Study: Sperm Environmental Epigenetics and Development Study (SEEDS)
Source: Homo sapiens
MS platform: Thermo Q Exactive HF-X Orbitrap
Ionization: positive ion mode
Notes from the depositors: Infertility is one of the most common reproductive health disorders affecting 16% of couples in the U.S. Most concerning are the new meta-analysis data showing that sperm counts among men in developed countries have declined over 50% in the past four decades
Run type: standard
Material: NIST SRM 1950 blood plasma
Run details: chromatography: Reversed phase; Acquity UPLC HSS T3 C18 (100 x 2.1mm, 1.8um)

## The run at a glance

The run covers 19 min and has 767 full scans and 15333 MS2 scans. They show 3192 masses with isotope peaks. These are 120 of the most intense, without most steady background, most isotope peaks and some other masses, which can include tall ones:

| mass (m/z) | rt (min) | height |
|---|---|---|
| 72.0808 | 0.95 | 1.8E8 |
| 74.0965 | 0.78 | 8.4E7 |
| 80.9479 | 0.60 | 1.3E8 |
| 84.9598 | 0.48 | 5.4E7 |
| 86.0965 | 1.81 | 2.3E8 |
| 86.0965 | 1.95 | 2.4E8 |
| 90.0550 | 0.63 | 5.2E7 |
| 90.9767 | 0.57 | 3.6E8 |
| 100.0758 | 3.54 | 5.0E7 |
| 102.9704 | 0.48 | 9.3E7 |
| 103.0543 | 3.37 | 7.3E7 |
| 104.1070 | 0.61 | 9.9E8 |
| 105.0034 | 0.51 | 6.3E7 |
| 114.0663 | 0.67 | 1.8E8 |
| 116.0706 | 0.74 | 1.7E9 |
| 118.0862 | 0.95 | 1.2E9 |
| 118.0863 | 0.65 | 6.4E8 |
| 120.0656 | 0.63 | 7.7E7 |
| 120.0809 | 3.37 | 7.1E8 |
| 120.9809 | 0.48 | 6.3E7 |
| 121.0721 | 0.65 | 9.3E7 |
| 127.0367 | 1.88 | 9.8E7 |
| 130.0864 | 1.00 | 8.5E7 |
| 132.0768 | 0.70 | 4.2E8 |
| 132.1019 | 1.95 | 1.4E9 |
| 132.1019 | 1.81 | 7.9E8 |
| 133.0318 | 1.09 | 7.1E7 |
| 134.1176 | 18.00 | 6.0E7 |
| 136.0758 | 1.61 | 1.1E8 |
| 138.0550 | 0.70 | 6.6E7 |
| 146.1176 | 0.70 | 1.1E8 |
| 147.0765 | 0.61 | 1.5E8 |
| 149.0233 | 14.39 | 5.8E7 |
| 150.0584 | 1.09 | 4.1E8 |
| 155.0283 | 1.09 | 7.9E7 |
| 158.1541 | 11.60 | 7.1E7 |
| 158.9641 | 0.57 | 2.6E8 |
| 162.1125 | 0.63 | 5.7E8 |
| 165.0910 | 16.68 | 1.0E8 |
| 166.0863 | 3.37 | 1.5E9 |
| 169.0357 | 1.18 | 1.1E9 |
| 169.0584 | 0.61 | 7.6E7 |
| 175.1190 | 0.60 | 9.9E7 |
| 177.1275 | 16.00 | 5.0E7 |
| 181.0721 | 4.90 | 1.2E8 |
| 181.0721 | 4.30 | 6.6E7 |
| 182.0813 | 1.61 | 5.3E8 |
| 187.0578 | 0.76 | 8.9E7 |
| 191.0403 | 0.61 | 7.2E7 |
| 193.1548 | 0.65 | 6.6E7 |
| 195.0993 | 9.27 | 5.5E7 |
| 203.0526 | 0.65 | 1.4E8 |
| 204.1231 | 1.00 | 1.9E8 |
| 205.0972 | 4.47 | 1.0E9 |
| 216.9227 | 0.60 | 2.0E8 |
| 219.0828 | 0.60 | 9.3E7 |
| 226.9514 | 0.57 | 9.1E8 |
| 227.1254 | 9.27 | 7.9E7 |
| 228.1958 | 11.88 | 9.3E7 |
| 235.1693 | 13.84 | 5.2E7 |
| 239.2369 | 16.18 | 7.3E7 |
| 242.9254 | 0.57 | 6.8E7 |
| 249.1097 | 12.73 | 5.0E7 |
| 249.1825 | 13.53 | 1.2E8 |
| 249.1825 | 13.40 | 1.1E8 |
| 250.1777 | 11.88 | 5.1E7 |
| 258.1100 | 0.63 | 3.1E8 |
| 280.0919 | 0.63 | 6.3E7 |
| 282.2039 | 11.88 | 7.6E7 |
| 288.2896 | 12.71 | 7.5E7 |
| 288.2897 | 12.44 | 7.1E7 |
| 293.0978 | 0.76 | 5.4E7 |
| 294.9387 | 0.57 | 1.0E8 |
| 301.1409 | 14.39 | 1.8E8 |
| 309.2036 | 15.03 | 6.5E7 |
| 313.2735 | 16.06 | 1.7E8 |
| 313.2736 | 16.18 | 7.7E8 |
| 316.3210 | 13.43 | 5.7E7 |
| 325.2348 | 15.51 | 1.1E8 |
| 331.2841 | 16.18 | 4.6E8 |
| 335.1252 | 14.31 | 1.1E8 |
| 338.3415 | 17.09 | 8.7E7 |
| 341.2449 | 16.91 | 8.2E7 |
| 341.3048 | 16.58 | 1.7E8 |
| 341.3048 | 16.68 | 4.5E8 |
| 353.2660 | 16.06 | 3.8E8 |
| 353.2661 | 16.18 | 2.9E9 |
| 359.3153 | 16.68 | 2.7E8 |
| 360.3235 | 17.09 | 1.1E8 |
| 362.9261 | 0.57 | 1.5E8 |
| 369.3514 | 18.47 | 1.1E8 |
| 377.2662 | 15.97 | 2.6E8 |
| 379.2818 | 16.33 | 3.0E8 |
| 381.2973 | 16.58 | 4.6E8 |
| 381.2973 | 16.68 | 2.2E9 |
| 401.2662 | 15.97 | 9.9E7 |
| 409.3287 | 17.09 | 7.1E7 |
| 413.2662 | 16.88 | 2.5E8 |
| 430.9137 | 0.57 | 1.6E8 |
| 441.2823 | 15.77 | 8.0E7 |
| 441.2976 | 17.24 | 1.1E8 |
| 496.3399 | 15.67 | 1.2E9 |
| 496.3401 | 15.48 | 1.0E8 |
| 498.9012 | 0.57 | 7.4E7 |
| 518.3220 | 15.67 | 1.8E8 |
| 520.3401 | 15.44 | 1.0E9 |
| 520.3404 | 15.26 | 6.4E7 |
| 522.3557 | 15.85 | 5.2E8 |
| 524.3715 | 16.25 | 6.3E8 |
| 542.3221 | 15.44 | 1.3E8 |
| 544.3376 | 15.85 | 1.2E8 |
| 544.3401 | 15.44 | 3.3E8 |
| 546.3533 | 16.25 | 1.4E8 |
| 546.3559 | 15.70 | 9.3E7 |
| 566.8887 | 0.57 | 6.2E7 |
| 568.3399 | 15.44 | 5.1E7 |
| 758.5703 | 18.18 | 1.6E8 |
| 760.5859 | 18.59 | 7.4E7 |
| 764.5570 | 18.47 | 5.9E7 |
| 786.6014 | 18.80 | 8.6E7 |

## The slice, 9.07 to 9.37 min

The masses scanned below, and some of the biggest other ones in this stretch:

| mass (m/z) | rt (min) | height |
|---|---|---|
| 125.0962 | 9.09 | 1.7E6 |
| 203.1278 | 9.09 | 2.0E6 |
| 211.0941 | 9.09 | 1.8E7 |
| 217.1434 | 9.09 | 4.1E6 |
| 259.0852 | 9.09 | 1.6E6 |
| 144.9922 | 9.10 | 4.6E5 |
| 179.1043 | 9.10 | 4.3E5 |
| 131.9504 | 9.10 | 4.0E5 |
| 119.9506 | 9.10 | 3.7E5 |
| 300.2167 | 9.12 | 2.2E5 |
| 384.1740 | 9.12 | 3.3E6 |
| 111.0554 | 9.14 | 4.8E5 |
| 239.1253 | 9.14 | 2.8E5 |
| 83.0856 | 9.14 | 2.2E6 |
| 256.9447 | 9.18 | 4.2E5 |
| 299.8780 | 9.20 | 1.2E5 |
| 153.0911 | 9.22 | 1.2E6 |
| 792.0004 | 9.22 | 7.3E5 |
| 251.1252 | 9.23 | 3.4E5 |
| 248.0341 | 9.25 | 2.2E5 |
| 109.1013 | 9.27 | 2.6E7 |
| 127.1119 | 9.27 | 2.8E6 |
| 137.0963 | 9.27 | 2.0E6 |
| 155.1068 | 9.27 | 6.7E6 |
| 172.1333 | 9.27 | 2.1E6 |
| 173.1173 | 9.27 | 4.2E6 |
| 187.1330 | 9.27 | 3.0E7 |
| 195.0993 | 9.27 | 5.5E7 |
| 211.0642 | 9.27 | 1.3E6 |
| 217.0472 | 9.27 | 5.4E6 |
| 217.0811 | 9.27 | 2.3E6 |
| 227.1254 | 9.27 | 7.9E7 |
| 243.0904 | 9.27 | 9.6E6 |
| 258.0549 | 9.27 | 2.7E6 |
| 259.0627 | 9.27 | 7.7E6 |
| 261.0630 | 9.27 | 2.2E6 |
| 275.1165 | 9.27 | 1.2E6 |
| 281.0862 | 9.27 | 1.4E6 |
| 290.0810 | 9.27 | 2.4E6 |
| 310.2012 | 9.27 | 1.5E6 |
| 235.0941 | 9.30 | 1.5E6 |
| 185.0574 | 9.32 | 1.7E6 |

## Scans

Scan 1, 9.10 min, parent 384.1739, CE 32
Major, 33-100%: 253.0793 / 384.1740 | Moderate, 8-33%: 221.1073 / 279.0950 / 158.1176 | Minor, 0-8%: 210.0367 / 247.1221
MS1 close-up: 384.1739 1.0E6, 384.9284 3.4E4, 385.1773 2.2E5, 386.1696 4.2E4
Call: Level 2: Quetiapine | C21H25N3O2S | [M+H]+ | O(CCO)CCN1CCN(C2=Nc3ccccc3Sc3ccccc32)CC1. (Benzothiazepines).
Annotated peaks: 158.1176 C8H16NO2+ | 210.0367 C13H8NS+ (piece *C1=Nc2ccccc2Sc2ccccc21) | 221.1073 C15H13N2+ | 253.0793 C15H13N2S+ | 279.0950 C17H15N2S+ | 384.1740 C21H26N3O2S+ (precursor)

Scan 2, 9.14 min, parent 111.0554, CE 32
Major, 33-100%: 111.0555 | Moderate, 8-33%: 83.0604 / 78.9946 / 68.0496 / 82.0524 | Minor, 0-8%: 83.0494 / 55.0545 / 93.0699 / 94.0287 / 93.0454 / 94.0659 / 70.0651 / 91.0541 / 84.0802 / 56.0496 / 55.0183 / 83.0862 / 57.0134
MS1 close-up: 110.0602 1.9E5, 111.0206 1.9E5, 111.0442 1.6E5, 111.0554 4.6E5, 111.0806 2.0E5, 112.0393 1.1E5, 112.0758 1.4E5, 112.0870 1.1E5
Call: C5H7N2O+; most likely C5H6N2O as [M+H]+. No structure assigned. (p = 0.84) The spectrum may be mixed.
Chance of each structure for C5H6N2O [M+H]+: Imidazole-4-acetaldehyde, O=CCc1c[nH]cn1 0.44 | not listed 0.56
Annotated peaks: 55.0183 C3H3O+ (C2H4N2 lost) | 55.0545 C4H7+ (CN2O lost) | 56.0496 C3H6N+ (C2HNO lost) | 68.0496 C4H6N+ (HNCO lost) | 83.0604 C4H7N2+ (CO lost) | 93.0454 C5H5N2+ (H2O lost) | 94.0287 C5H4NO+ (NH3 lost) | 111.0555 C5H7N2O+ (precursor)

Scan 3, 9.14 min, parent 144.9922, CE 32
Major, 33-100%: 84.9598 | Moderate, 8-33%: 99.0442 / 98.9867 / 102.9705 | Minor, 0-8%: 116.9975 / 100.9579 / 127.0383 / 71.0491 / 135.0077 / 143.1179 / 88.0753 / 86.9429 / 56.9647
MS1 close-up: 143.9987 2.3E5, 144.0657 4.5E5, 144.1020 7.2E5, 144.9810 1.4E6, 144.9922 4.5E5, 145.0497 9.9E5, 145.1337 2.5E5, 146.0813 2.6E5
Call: Reads as inorganic or metal-containing ion. This scan alone may not settle the call. (p = 0.78) The spectrum may be mixed.

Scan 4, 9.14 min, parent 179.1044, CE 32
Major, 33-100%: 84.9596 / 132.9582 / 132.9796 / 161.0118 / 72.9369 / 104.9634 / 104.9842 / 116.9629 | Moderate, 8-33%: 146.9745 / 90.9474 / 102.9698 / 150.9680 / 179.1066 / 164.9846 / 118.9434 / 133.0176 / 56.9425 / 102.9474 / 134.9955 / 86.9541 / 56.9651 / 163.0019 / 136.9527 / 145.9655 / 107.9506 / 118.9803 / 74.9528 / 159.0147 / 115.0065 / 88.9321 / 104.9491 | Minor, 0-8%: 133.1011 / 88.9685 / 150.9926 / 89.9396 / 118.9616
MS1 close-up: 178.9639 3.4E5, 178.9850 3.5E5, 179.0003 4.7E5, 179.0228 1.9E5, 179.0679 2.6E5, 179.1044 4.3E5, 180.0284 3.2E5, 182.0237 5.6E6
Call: Ion formula probably C9H16NaO2+. Another ion of the same compound would help confirm this. Much of the strong signal is not assigned to this ion. The spectrum may be mixed.

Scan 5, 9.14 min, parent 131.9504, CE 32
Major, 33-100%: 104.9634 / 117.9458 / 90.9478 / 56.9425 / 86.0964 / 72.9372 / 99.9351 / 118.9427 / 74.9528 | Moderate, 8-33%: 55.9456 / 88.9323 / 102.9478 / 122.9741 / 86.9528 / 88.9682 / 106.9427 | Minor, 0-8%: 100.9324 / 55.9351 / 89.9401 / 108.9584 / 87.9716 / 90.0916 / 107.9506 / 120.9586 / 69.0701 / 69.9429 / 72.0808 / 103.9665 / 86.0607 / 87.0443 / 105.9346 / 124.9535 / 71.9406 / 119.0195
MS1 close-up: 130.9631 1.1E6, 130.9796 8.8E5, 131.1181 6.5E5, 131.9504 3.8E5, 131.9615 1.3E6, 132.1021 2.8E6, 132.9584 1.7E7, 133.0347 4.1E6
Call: Reads as inorganic or metal-containing ion. (p = 0.80) The spectrum may be mixed.

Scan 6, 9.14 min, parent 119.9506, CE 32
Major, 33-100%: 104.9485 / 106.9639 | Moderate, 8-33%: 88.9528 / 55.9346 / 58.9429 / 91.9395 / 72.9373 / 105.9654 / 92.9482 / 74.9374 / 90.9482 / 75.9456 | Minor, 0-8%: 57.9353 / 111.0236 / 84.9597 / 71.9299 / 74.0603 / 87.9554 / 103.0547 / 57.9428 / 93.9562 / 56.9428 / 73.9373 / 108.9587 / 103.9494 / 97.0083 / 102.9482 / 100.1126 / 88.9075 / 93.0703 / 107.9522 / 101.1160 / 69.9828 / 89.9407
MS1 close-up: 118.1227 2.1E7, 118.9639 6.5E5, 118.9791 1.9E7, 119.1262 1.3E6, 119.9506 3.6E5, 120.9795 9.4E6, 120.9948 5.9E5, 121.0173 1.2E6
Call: Reads as inorganic or metal-containing ion. (p = 0.80) The spectrum may be mixed.

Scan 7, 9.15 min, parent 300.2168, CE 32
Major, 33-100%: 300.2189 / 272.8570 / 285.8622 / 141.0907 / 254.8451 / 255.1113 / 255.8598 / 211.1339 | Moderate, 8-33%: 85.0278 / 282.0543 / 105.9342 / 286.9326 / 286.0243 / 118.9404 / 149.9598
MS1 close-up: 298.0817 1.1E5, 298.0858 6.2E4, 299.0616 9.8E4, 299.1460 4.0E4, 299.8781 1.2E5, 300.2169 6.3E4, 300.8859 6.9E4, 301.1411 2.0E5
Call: Composition C16H30NO4+; not identified further. This scan alone may not settle the call. Much of the strong signal is not assigned to this ion. The spectrum may be mixed.

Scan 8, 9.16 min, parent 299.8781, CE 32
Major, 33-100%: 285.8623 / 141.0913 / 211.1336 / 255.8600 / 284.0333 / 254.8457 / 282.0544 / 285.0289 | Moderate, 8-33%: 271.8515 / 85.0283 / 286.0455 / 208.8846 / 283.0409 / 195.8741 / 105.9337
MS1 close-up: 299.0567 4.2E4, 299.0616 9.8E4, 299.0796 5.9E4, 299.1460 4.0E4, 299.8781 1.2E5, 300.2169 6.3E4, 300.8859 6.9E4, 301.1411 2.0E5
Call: By mass alone: 85.0283 C4H5O2+. Formula: undetermined. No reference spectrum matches.

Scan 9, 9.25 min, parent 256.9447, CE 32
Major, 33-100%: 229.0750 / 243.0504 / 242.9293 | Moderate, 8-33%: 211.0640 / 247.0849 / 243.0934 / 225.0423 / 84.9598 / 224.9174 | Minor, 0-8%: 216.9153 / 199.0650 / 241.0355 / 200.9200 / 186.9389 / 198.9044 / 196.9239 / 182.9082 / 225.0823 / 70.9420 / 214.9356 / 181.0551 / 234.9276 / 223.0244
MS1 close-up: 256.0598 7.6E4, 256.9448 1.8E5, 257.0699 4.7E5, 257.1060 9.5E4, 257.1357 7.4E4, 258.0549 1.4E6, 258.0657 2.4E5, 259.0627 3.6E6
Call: Reads as inorganic or metal-containing ion. (p = 0.80) The spectrum may be mixed.

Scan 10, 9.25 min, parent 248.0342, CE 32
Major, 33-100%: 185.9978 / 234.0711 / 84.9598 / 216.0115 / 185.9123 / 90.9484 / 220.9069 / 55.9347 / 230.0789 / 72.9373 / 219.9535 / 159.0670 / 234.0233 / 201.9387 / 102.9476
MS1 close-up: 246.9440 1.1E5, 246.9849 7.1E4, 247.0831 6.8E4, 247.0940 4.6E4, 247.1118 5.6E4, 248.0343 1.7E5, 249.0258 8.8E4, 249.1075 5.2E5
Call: Reads as inorganic or metal-containing ion. This scan alone may not settle the call. (p = 0.78)

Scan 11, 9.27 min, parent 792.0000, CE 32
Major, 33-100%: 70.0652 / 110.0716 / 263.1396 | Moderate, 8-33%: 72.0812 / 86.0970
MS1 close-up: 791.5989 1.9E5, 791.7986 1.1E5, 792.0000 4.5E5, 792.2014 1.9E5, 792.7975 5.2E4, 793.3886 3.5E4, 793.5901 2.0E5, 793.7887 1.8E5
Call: By mass alone: 110.0716 C5H8N3+, 86.0970 C5H12N+, 72.0812 C4H10N+, 70.0652 C4H8N+. Commonly read as 110.0716 (histidine immonium), 70.0652 (proline immonium), though other structures fit. Formula: undetermined. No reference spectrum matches. The spectrum may be mixed.

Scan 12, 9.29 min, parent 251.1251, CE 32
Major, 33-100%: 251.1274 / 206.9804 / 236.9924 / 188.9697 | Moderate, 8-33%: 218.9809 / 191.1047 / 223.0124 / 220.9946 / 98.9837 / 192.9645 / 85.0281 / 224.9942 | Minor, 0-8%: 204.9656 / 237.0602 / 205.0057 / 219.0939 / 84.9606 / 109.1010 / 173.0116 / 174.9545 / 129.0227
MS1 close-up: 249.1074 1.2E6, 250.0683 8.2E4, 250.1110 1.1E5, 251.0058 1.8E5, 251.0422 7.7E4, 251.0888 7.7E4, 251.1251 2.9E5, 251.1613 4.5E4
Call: By mass alone: 109.1010 C8H13+, 85.0281 C4H5O2+. Formula: undetermined. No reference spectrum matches. The spectrum may be mixed.

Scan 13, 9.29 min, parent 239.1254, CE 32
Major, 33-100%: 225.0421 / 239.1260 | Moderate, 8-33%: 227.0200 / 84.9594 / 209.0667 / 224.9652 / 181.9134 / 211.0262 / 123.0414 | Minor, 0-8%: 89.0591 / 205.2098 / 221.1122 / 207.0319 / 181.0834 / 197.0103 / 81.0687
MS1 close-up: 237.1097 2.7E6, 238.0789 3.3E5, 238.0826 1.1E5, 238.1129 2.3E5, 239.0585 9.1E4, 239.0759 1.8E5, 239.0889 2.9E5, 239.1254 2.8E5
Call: Reads as siloxane background ion. (p = 0.95) The spectrum may be mixed.

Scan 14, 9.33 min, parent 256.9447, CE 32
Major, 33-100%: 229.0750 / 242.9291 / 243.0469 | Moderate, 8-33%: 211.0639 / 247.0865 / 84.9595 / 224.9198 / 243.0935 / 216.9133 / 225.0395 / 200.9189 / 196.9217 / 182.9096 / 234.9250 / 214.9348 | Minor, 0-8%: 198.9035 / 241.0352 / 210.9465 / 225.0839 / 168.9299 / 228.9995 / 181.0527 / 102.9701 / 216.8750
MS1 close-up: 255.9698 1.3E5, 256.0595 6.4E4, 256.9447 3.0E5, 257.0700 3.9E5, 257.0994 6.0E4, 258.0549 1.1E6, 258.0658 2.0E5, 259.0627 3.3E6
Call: Reads as inorganic or metal-containing ion. (p = 0.80) The spectrum may be mixed.

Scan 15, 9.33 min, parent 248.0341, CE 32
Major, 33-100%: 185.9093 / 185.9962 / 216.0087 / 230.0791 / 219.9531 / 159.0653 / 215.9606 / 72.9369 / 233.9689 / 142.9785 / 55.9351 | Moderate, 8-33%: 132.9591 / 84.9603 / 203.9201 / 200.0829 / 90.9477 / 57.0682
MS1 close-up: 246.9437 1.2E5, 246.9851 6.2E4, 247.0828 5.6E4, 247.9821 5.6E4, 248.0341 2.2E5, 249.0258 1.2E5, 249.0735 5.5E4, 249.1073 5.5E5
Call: Reads as inorganic or metal-containing ion. This scan alone may not settle the call. (p = 0.78)

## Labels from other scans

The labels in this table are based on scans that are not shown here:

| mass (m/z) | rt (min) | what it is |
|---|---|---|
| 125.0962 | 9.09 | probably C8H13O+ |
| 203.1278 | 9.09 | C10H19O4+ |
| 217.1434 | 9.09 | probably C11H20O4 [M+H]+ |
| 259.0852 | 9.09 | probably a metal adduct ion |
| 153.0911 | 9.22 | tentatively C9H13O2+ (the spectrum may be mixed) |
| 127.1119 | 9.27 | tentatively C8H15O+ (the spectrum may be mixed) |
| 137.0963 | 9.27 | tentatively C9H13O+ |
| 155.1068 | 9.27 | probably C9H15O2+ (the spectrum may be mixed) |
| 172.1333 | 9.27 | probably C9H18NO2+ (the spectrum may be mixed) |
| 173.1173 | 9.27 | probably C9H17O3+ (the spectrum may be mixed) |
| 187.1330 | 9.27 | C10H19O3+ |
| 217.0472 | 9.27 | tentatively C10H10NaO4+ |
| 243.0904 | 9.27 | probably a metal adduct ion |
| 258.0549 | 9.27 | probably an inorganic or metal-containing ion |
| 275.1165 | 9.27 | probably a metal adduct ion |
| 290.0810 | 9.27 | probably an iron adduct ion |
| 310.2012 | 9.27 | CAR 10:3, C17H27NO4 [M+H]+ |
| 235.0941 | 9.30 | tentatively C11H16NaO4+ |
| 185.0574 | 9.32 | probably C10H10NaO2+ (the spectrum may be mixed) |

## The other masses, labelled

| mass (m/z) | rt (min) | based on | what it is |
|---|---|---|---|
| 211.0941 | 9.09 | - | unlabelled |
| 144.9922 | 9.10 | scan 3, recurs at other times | probably an inorganic or metal-containing ion (perhaps background, or a peak's tail) |
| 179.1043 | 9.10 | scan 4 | tentatively C9H16NaO2+ (the spectrum may be mixed) |
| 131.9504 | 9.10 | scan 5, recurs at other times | probably an inorganic or metal-containing ion (perhaps background, or a peak's tail) |
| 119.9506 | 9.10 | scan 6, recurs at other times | probably an inorganic or metal-containing ion (perhaps background, or a peak's tail) |
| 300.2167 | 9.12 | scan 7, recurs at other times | probably C16H30NO4+ (the spectrum may be mixed) (perhaps background, or a peak's tail) |
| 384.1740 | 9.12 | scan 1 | putatively Quetiapine, C21H25N3O2S [M+H]+ |
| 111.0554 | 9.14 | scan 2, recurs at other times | probably C5H6N2O [M+H]+ (the spectrum may be mixed) (perhaps background, or a peak's tail) |
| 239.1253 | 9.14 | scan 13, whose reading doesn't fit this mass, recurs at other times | unlabelled (perhaps background, or a peak's tail) |
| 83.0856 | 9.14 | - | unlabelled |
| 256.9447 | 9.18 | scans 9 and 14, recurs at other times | probably an inorganic or metal-containing ion (perhaps background, or a peak's tail) |
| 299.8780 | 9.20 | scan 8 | unlabelled |
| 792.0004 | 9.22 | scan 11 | unlabelled |
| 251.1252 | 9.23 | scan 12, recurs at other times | unlabelled (perhaps background, or a peak's tail) |
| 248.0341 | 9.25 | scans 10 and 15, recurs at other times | probably an inorganic or metal-containing ion (perhaps background, or a peak's tail) |
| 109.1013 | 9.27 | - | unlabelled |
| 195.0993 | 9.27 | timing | probably [M+Na]+ of the molecule that gives 173.1173 (C9H16O3) |
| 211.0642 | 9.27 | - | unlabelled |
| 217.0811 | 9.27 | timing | probably [M+2Na-H]+ of the molecule that gives 173.1173 (C9H16O3) |
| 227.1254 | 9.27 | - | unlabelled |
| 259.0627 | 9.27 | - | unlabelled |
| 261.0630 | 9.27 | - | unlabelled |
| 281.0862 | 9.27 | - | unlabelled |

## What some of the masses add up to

- At 9.27 min, 3 masses probably come from one molecule, C9H16O3: 173.1173 [M+H]+, 195.0993 [M+Na]+ and 217.0811 [M+2Na-H]+.